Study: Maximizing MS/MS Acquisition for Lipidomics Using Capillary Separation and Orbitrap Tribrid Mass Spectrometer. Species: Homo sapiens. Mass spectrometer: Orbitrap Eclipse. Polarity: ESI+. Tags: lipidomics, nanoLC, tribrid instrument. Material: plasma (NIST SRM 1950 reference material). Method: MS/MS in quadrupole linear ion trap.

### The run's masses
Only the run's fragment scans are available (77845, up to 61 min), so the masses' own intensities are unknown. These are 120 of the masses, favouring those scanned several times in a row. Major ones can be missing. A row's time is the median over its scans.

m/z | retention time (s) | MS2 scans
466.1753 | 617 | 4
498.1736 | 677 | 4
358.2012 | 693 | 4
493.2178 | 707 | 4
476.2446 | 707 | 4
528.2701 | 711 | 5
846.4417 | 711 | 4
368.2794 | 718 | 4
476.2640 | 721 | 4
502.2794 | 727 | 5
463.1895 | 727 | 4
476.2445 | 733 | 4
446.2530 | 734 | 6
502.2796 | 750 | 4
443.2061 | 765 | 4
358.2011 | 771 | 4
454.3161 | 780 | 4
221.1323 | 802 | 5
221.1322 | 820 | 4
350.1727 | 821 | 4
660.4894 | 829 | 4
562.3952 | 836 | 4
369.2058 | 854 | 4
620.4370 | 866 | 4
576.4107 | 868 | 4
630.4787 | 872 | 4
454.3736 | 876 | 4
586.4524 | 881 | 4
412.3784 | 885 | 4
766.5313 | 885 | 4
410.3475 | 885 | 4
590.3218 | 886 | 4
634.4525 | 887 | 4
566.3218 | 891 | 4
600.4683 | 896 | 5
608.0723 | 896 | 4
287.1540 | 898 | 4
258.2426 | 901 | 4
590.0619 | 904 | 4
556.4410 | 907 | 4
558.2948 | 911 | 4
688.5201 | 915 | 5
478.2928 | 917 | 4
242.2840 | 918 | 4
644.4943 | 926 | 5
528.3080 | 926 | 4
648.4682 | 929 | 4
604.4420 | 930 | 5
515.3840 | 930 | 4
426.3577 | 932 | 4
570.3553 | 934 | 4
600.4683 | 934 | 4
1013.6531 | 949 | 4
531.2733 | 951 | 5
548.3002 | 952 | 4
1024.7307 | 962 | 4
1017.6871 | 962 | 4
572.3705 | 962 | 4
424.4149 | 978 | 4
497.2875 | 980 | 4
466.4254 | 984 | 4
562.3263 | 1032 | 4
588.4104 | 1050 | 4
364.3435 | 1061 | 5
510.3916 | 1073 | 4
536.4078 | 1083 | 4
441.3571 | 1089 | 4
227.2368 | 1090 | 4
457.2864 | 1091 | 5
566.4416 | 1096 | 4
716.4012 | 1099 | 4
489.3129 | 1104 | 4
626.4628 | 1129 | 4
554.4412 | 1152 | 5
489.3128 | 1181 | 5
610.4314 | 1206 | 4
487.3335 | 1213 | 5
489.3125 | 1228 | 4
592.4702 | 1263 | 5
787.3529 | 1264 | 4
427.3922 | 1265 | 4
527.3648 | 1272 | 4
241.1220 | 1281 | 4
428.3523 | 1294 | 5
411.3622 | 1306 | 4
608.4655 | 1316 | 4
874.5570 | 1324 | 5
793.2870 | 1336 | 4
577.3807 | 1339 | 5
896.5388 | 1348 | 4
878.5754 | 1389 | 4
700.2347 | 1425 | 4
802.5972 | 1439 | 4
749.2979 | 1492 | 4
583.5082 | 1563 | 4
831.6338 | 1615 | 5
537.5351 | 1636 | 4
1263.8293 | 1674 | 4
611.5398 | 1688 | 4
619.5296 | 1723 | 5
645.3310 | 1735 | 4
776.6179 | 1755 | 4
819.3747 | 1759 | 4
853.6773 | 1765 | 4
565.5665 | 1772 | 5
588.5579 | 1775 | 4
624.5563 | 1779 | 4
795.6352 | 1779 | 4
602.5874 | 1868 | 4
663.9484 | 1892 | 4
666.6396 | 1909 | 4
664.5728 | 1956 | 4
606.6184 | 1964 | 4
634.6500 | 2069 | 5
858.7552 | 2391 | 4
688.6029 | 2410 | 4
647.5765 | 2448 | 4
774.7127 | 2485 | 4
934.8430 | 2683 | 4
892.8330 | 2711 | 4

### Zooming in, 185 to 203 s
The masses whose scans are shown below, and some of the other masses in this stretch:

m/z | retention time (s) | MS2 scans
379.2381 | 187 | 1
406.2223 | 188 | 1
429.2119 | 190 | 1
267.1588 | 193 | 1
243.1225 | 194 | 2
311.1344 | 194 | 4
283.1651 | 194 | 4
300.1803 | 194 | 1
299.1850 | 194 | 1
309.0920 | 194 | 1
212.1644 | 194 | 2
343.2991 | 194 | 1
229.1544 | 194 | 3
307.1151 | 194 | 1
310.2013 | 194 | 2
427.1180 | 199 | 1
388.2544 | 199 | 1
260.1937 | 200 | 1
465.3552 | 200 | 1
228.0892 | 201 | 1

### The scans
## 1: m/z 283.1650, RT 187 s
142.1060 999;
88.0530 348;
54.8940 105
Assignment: Tentative composition C14H23N2O4+. A better scan would help confirm this. Some main peaks are unassigned, so the spectrum may be mixed.

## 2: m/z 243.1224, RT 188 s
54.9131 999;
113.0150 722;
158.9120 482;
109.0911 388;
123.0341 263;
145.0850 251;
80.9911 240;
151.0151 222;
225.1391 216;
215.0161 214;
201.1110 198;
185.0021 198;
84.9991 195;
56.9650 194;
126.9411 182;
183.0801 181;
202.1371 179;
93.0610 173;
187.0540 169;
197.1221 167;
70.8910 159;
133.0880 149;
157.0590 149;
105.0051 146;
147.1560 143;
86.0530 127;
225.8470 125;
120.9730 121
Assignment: Neutral losses: C2H2O to 201.1110.

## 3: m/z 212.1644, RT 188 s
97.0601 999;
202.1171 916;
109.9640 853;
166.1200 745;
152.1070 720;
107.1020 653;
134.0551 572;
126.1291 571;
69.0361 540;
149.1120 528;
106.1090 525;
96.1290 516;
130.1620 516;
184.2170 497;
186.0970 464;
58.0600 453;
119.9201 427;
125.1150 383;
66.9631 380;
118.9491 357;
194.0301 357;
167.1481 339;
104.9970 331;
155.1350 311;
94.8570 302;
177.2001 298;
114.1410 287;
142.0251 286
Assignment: Tentative composition C12H22NO2+.

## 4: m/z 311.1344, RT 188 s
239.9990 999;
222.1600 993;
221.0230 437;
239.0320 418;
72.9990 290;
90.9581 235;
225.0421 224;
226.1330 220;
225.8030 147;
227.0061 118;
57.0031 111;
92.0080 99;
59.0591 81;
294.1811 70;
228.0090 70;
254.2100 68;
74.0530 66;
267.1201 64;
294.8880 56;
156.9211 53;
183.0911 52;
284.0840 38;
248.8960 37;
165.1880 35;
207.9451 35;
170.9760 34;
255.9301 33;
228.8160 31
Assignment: Reads as siloxane background ion. A better scan would help confirm this.

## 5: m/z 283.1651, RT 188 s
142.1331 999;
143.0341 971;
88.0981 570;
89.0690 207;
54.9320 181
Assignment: Tentative composition C14H23N2O4+. A better scan would help confirm this.

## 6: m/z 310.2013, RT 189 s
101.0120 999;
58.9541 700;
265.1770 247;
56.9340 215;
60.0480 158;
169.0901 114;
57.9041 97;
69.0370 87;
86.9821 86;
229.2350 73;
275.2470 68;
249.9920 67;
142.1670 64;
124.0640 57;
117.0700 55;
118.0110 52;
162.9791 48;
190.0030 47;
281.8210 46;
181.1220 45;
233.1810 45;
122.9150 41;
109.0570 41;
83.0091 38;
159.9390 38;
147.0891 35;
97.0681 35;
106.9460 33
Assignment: Tentative composition C17H28NO4+.

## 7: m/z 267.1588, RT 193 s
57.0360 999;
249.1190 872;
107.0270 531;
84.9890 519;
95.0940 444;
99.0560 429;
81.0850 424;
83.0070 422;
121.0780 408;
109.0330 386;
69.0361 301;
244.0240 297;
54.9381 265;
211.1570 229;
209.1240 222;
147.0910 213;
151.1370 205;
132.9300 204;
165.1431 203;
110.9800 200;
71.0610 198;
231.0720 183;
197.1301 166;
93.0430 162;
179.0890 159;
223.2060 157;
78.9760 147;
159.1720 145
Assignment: Not annotated.

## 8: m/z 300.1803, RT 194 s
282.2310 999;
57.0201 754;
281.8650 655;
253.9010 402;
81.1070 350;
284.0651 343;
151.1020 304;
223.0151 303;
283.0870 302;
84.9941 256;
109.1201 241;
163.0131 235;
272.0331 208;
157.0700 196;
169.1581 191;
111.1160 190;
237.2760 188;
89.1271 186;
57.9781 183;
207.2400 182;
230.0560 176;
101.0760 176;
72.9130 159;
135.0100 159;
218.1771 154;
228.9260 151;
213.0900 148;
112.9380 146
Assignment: Tentative composition C15H26NO5+.

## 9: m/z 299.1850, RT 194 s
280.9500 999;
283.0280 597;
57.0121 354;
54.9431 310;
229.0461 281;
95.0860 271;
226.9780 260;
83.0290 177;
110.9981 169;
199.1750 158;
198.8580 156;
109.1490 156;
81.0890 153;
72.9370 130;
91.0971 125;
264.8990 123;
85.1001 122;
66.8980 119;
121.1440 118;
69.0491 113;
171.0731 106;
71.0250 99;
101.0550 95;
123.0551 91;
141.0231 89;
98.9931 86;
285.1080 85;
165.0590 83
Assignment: Tentative composition C16H27O5+.

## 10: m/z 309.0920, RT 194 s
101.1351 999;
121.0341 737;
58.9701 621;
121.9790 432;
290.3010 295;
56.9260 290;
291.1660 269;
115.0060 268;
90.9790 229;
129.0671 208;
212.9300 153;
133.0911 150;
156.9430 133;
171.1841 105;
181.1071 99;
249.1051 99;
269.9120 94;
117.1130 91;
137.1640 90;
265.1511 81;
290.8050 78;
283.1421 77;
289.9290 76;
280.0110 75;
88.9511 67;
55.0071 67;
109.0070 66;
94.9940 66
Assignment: No annotation.

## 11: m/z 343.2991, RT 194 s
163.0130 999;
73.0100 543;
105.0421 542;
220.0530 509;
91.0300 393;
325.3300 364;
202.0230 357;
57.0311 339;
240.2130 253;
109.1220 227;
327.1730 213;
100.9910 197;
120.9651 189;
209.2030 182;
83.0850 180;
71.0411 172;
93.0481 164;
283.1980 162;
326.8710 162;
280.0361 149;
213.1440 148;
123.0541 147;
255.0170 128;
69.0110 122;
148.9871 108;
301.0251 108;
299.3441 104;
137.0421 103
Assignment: Unknown.

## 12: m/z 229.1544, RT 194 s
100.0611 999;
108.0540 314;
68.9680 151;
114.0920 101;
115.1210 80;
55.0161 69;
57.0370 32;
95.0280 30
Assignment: Tentative composition C11H21N2O3+. A better scan would help confirm this. Some main peaks are unassigned, so the spectrum may be mixed.

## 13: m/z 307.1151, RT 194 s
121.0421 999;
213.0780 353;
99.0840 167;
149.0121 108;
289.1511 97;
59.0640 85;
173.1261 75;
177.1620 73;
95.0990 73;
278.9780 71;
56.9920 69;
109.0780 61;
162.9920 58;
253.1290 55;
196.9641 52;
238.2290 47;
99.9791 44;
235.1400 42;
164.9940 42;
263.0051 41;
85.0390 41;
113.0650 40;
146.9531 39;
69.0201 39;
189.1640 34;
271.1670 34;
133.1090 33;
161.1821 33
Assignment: Tentative composition C14H20NaO6+. Another ion of the same compound would help confirm this. Some main peaks are unassigned, so the spectrum may be mixed.

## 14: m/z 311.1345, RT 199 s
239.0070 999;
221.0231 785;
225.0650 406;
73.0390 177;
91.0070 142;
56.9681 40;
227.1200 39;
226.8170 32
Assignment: Reads as siloxane background ion. A better scan would help confirm this.

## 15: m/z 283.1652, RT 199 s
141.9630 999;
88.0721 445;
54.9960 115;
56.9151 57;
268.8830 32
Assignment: Tentative composition C14H23N2O4+. A better scan would help confirm this. Some main peaks are unassigned, so the spectrum may be mixed.

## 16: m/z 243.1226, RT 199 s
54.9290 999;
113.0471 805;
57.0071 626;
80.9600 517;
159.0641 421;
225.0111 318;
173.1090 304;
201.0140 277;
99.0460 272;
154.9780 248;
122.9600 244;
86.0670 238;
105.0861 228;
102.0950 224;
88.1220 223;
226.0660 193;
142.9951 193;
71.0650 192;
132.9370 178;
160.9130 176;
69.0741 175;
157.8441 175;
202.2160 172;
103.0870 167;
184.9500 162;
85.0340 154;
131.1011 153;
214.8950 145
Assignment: Tentative composition C12H19O5+. Another ion of the same compound would help confirm this. Some main peaks are unassigned, so the spectrum may be mixed.

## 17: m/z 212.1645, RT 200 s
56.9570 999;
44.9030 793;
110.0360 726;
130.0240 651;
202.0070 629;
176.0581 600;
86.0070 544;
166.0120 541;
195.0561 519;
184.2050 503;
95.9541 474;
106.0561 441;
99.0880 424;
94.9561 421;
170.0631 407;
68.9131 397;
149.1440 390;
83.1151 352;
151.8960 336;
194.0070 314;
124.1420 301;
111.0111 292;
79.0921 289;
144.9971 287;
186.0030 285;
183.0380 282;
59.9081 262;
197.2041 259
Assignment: Tentative composition C12H22NO2+.

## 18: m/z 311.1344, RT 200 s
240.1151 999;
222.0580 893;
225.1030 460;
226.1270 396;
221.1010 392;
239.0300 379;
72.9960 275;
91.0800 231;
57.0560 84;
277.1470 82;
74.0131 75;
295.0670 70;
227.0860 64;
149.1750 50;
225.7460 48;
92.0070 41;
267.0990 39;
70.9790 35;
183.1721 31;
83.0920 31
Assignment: Reads as siloxane background ion. A better scan would help confirm this.

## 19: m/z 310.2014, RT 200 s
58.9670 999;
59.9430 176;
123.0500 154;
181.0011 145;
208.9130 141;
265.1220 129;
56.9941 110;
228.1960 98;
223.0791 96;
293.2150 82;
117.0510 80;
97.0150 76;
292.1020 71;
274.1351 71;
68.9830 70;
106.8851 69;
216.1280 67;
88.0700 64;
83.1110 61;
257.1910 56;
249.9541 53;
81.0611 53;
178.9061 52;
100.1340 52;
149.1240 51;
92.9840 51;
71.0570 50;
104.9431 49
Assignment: Tentative composition C17H28NO4+. Some main peaks are unassigned, so the spectrum may be mixed.

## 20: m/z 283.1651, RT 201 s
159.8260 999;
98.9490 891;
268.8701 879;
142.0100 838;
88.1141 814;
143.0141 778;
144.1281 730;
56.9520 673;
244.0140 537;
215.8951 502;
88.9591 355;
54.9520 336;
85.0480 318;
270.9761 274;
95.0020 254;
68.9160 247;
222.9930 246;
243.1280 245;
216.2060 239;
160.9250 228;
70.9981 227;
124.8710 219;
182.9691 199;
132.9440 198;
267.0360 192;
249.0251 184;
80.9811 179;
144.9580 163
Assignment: Tentative composition C14H23N2O4+. A better scan would help confirm this. Some main peaks are unassigned, so the spectrum may be mixed.

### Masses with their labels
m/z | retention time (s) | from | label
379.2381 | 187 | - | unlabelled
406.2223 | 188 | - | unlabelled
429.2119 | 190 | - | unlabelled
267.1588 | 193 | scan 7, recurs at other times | unlabelled (perhaps background, or a peak's tail)
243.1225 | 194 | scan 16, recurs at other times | tentatively C12H19O5+ (the spectrum may be mixed) (perhaps background, or a peak's tail)
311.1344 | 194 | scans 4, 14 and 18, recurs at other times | probably a siloxane background ion (perhaps background, or a peak's tail)
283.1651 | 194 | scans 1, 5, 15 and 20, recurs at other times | tentatively C14H23N2O4+ (the spectrum may be mixed) (perhaps background, or a peak's tail)
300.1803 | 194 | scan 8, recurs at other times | tentatively C15H26NO5+ (perhaps background, or a peak's tail)
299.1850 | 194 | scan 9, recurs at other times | tentatively C16H27O5+ (perhaps background, or a peak's tail)
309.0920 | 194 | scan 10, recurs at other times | unlabelled (perhaps background, or a peak's tail)
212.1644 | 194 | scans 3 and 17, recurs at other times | tentatively C12H22NO2+ (perhaps background, or a peak's tail)
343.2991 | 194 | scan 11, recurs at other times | unlabelled (perhaps background, or a peak's tail)
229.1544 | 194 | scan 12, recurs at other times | tentatively C11H21N2O3+ (the spectrum may be mixed) (perhaps background, or a peak's tail)
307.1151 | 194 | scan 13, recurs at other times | tentatively C14H20NaO6+ (the spectrum may be mixed) (perhaps background, or a peak's tail)
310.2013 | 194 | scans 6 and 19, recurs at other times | tentatively C17H28NO4+ (perhaps background, or a peak's tail)
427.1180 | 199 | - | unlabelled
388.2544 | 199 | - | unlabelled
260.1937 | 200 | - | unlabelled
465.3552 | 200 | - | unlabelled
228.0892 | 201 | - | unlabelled